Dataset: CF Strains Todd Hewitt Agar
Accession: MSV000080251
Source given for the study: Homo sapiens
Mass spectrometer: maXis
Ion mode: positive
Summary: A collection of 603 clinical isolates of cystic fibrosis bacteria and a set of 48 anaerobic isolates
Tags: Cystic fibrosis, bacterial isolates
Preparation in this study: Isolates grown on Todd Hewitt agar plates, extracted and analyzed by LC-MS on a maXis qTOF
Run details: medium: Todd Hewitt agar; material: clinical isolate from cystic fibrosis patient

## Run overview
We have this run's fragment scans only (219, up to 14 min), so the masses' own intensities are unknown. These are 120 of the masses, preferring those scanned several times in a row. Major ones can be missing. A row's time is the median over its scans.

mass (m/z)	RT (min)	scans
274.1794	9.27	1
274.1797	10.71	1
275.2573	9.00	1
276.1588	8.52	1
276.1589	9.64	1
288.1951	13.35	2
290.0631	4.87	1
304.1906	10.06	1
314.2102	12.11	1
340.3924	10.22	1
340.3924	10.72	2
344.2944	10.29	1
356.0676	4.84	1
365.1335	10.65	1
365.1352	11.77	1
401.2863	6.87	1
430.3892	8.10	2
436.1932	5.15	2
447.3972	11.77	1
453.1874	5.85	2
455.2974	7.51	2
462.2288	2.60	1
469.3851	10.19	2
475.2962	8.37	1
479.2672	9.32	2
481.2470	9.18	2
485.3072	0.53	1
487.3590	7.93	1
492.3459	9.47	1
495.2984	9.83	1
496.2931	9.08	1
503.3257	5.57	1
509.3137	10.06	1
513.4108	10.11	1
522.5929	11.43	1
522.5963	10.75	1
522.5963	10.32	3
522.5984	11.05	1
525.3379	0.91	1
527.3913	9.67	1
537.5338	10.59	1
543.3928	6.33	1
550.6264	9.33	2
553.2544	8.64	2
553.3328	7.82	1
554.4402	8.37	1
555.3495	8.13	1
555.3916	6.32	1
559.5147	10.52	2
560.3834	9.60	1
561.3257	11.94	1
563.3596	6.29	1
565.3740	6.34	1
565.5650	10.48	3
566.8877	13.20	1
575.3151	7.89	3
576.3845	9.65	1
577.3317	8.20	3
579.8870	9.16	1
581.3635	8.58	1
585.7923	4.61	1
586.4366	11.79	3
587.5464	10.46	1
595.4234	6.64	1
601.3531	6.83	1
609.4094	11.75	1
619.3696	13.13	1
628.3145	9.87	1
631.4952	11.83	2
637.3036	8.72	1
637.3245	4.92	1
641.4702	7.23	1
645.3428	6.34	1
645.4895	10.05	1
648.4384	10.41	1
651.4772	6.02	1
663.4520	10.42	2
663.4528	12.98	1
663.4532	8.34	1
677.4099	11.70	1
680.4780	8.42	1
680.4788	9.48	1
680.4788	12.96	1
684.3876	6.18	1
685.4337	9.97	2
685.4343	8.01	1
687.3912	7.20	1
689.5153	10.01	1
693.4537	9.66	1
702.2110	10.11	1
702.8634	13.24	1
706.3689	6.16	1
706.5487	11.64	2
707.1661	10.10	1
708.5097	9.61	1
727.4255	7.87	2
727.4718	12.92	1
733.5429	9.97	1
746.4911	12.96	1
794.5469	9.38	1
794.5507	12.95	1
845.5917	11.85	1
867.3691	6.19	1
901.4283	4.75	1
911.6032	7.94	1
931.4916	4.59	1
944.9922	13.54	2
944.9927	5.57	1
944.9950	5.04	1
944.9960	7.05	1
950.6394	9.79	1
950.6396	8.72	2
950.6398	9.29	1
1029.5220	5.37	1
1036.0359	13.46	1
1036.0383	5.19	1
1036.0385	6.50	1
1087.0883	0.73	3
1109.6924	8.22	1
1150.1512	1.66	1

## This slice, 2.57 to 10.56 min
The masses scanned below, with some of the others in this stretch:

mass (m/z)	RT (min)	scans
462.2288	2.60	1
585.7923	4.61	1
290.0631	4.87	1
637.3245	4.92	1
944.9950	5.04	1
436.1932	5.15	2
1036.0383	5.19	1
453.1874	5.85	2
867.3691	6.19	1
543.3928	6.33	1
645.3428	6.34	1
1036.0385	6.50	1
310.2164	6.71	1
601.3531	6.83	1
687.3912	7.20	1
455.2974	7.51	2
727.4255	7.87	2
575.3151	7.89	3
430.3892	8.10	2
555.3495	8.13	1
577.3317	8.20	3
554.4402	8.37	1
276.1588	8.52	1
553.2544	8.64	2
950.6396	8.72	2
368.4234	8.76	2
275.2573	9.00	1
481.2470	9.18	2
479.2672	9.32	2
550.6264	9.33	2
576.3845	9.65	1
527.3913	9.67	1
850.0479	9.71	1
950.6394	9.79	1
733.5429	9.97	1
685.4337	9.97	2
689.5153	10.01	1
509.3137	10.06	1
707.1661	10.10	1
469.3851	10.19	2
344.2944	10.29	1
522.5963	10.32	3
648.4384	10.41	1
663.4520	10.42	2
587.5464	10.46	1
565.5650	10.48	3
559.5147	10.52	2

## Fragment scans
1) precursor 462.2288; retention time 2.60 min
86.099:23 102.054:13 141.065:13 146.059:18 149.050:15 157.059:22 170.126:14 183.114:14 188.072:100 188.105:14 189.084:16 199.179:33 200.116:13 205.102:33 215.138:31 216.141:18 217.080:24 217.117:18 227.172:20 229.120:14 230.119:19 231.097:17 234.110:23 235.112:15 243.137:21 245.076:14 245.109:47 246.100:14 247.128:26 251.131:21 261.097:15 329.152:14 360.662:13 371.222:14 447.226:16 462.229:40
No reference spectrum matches. No confident formula. By mass alone: 102.054 C4H8NO2+.

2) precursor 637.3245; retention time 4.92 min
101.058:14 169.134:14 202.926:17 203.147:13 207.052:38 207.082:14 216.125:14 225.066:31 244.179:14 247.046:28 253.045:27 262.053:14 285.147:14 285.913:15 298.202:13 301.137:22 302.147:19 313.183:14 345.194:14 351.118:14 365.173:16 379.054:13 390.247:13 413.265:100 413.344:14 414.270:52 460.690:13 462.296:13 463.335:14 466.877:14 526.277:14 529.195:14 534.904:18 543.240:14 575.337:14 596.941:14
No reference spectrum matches. No confident formula. By mass alone: 169.134 C9H17N2O+.

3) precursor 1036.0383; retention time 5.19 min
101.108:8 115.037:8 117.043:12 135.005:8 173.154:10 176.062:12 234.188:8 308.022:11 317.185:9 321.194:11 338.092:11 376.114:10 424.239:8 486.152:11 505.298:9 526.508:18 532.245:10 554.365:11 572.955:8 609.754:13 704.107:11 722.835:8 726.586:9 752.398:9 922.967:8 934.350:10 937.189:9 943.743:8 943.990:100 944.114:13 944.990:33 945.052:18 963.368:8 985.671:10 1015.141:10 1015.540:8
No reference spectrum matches. No confident formula. By mass alone: 173.154 C10H21O2+, 101.108 C5H13N2+.

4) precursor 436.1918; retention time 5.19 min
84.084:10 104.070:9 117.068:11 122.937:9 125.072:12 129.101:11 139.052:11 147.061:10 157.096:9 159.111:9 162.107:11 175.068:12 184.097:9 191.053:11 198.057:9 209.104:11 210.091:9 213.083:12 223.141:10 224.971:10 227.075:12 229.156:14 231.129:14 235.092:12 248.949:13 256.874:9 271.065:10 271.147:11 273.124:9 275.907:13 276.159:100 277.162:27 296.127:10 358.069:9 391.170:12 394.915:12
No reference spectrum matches. No confident formula. Losses from the precursor: CH3NO to 391.170. By mass alone: 104.070 C4H10NO2+.

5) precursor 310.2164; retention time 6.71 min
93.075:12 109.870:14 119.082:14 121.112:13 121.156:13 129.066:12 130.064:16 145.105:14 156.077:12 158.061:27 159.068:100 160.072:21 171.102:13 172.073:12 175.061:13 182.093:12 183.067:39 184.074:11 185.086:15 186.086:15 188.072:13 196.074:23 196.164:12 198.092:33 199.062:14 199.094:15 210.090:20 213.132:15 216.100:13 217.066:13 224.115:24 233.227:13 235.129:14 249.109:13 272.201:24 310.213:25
Composition C21H28NO+; not identified further. Much of the strong signal is not assigned to this ion.

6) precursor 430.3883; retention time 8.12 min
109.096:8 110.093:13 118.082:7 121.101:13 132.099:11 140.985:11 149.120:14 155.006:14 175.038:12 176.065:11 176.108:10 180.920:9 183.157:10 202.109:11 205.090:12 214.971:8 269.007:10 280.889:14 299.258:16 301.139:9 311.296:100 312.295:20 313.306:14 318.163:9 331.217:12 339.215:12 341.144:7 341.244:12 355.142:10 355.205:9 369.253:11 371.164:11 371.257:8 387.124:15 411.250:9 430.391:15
Tentative composition C25H52NO4+.

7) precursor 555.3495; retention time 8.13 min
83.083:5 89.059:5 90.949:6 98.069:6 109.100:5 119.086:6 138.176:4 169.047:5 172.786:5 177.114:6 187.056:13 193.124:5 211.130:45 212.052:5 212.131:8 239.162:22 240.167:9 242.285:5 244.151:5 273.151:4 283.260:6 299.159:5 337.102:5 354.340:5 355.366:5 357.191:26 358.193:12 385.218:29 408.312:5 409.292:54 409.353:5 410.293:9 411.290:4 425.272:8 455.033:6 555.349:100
Tentatively CCCCCCCCCC(CC(=O)O)OC(=O)CC(CCCCCCC)OC1OC(C)C(O)C(O)C1O or a related isomer (C28H52O9, [M+Na]+). Class: Fatty Acyls.
Possible structures for C28H52O9 [M+Na]+ (probability):
- CCCCCCCCCC(CC(=O)O)OC(=O)CC(CCCCCCC)OC1OC(C)C(O)C(O)C1O: 40%
- CCCCCCCCCC(CC(=O)OC(CCCCCCC)CC(=O)O)OC1OC(C)C(O)C(O)C1O: 15%
- not listed: 45%
Assigned peaks:
- 89.059 C4H9O2+
- 109.100 C8H13+
- 119.086 C9H11+
- 169.047 C6H10NaO4+
- 187.056 C6H12NaO5+
- 211.130 C10H20NaO3+
- 283.260 C18H35O2+
- 357.191 C18H29O7+
- 409.292 C22H42NaO5+ (C6H10O4 lost)
- 411.290 C27H39O3+
- 425.272 C20H41O9+ (C8H11Na lost)
- 555.349 C28H52NaO9+ (precursor)

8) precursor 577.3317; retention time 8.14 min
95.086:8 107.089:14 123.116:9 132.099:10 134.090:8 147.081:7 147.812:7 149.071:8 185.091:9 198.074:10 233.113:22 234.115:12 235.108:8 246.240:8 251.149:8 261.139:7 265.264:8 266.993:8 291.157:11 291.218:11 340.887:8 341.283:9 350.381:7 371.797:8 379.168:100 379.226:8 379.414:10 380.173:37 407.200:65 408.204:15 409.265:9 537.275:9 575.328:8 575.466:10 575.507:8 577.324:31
Comes out with scan 7, and the two masses fit one molecule, C28H52O9, as [M+Na]+ there and [M+2Na-H]+ here. Going by this scan only: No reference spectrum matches. No confident formula. By mass alone: 95.086 C7H11+.

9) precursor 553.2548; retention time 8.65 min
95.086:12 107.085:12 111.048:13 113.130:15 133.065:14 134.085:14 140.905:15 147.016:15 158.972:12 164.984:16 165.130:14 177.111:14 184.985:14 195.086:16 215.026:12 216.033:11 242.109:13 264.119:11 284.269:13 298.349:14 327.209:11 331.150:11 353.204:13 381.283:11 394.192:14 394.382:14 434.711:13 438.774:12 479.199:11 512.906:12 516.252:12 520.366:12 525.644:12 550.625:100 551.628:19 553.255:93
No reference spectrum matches. No confident formula. By mass alone: 107.085 C8H11+, 95.086 C7H11+.

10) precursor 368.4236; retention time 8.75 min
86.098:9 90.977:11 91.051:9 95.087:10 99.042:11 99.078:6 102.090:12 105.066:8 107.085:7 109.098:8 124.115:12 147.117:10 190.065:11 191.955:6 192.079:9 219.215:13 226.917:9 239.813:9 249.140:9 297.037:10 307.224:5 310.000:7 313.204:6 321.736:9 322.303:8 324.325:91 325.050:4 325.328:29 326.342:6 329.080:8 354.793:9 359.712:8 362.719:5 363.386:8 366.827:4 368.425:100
Tentative composition C25H54N+. A better scan would help confirm this. Much of the strong signal is not assigned to this ion.

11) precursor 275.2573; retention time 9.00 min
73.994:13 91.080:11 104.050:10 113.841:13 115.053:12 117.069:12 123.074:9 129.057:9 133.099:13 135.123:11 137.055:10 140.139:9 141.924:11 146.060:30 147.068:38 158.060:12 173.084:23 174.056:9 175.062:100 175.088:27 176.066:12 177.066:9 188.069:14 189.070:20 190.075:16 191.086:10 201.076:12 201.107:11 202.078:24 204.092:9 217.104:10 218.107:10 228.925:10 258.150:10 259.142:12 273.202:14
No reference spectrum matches. No confident formula.

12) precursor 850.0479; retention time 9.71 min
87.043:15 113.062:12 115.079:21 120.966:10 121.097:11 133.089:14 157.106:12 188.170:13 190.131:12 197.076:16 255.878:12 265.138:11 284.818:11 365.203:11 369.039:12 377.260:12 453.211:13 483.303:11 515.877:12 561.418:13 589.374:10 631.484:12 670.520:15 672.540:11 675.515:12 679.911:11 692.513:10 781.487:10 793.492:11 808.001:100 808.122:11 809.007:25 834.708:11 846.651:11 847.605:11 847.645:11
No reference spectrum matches. No confident formula. Losses from the precursor: C3H6 to 808.001. By mass alone: 87.043 C4H7O2+.

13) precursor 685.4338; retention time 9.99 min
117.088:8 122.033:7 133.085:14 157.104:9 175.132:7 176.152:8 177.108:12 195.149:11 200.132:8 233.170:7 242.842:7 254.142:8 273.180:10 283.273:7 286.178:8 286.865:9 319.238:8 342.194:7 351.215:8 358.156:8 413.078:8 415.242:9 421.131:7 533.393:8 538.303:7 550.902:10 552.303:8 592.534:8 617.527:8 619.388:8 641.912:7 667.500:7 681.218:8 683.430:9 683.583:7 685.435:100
Tentative composition C42H63NaO4P+. This ion alone may not settle the call.

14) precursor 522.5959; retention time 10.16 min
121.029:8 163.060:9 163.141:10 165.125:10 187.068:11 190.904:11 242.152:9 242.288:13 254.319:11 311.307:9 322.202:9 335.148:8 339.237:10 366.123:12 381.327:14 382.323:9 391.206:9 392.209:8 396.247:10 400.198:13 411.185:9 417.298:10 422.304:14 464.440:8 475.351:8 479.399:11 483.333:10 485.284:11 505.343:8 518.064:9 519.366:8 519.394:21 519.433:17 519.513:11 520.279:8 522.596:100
Tentative composition C36H76N+. Much of the strong signal is not assigned to this ion.

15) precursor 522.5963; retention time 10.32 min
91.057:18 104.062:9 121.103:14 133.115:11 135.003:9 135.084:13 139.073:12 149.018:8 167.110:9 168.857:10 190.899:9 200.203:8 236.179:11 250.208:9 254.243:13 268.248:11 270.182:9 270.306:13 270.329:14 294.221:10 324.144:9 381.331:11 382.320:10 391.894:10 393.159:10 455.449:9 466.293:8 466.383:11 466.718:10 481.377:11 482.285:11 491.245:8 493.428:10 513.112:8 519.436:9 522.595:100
Tentative composition C36H76N+. Much of the strong signal is not assigned to this ion.

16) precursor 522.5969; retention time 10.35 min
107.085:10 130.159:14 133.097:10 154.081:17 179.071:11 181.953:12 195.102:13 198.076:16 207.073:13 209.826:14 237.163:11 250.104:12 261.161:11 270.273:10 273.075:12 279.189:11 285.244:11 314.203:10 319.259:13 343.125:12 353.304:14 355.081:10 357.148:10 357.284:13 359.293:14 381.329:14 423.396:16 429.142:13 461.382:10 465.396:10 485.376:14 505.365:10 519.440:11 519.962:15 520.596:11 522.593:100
Tentative composition C36H76N+. Much of the strong signal is not assigned to this ion.

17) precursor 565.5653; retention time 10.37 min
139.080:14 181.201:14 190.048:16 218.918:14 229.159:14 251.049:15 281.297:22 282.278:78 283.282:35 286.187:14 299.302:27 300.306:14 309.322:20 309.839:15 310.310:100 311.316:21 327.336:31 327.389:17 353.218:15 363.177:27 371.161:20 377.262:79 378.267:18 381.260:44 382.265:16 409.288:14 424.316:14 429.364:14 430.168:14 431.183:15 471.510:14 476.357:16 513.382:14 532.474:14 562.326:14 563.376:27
Tentative composition C36H73N2O2+. Much of the strong signal is not assigned to this ion.

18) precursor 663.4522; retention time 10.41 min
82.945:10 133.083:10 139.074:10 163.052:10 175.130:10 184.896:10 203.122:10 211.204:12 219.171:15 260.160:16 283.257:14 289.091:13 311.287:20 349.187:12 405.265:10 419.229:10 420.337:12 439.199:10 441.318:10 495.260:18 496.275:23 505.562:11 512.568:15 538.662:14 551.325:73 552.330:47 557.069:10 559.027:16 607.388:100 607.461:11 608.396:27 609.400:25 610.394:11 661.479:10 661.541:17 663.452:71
Ion C42H64O4P+, likely [M+H]+ of C42H63O4P; structure open. Class: Organic phosphoric acids and derivatives.
Possible structures for C42H63O4P [M+H]+ (probability):
- Tris(2,4-di-tert-butylphenyl)phosphate, CC(C)(C)c1ccc(OP(=O)(Oc2ccc(C(C)(C)C)cc2C(C)(C)C)Oc2ccc(C(C)(C)C)cc2C(C)(C)C)c(C(C)(C)C)c1: 43%
- tris(2,6-ditert-butylphenyl) phosphate, CC(C)(C)c1cccc(C(C)(C)C)c1OP(=O)(Oc1c(C(C)(C)C)cccc1C(C)(C)C)Oc1c(C(C)(C)C)cccc1C(C)(C)C: 5%
- not listed: 52%
Assigned peaks:
- 163.052 C6H12O3P+
- 211.204 C14H27O+
- 439.199 C26H32O4P+
- 551.325 C34H48O4P+ (C8H16 lost)
- 607.388 C38H56O4P+ (C4H8 lost)
- 609.400 C38H58O4P+ (C4H6 lost)
- 663.452 C42H64O4P+ (precursor)

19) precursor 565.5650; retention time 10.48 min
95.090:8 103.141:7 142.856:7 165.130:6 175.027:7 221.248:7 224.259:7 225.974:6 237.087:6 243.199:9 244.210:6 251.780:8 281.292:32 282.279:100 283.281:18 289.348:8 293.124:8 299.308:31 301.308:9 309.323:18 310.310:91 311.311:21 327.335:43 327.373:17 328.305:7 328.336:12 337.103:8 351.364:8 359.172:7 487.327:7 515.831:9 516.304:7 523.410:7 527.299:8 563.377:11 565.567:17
Tentatively N-[2-(hexadecanoylamino)ethyl]octadecanamide, CCCCCCCCCCCCCCCCCC(=O)NCCNC(=O)CCCCCCCCCCCCCCC or a related isomer (C36H72N2O2, [M+H]+).
Assigned peaks:
- 281.292 C18H37N2+
- 282.279 C18H36NO+
- 301.308 C19H41O2+
- 309.323 C20H41N2+
- 310.310 C20H40NO+
- 327.335 C20H43N2O+
- 327.373 C21H47N2+
- 351.364 C24H47O+
- 565.567 C36H73N2O2+ (precursor)

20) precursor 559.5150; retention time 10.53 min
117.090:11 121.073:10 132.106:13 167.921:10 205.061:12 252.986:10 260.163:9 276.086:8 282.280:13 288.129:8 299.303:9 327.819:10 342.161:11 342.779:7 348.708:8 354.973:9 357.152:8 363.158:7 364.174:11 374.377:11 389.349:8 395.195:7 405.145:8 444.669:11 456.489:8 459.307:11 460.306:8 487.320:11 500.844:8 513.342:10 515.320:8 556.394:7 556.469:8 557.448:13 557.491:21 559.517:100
Tentative composition C34H68N2NaO2+. This ion alone may not settle the call.

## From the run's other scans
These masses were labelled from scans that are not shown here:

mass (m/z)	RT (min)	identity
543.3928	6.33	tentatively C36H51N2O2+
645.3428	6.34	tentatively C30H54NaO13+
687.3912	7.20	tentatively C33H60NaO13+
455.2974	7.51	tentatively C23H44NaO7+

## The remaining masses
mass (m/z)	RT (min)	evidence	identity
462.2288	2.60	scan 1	unknown
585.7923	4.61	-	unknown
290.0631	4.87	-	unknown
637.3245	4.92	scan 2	unknown
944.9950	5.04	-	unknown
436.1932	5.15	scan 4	unknown
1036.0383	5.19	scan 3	unknown
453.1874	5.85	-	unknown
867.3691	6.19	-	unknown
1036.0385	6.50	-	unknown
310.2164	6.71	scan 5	probably C21H28NO+ (the spectrum may be mixed)
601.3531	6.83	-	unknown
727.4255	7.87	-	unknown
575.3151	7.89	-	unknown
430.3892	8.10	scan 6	tentatively C25H52NO4+
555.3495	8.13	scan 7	tentatively CCCCCCCCCC(CC(=O)O)OC(=O)CC(CCCCCCC)OC1OC(C)C(O)C(O)C1O or an isomer, C28H52O9 [M+Na]+
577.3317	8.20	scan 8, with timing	probably [M+2Na-H]+ of the molecule that gives 555.3495 (C28H52O9)
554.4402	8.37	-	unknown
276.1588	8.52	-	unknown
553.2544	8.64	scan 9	unknown
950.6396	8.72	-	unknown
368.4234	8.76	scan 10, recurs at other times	tentatively C25H54N+ (the spectrum may be mixed) (perhaps background, or a peak's tail)
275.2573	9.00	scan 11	unknown
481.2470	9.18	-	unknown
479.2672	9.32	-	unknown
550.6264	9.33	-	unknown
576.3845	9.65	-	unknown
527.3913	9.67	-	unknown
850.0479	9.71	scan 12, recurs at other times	unknown (perhaps background, or a peak's tail)
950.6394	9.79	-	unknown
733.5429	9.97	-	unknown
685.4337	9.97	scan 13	tentatively C42H63NaO4P+
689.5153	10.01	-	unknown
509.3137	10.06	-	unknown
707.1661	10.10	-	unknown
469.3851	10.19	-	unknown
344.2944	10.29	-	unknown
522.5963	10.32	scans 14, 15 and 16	tentatively C36H76N+ (the spectrum may be mixed)
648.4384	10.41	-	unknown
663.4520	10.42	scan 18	probably C42H63O4P [M+H]+
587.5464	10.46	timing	probably [M+Na]+ of the molecule that gives 565.5650 (tentatively N-[2-(hexadecanoylamino)ethyl]octadecanamide or an isomer), usually a lab contaminant
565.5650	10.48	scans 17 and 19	tentatively N-[2-(hexadecanoylamino)ethyl]octadecanamide or an isomer, C36H72N2O2 [M+H]+, usually a lab contaminant
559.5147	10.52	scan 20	tentatively C34H68N2NaO2+

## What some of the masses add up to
- At 8.13 min, 2 masses probably come from one molecule, tentatively CCCCCCCCCC(CC(=O)O)OC(=O)CC(CCCCCCC)OC1OC(C)C(O)C(O)C1O or an isomer (C28H52O9): 555.3495 [M+Na]+ and 577.3317 [M+2Na-H]+.
- At 10.48 min, 2 masses probably come from one molecule, tentatively N-[2-(hexadecanoylamino)ethyl]octadecanamide or an isomer (C36H72N2O2), usually a lab contaminant: 565.5650 [M+H]+ and 587.5464 [M+Na]+.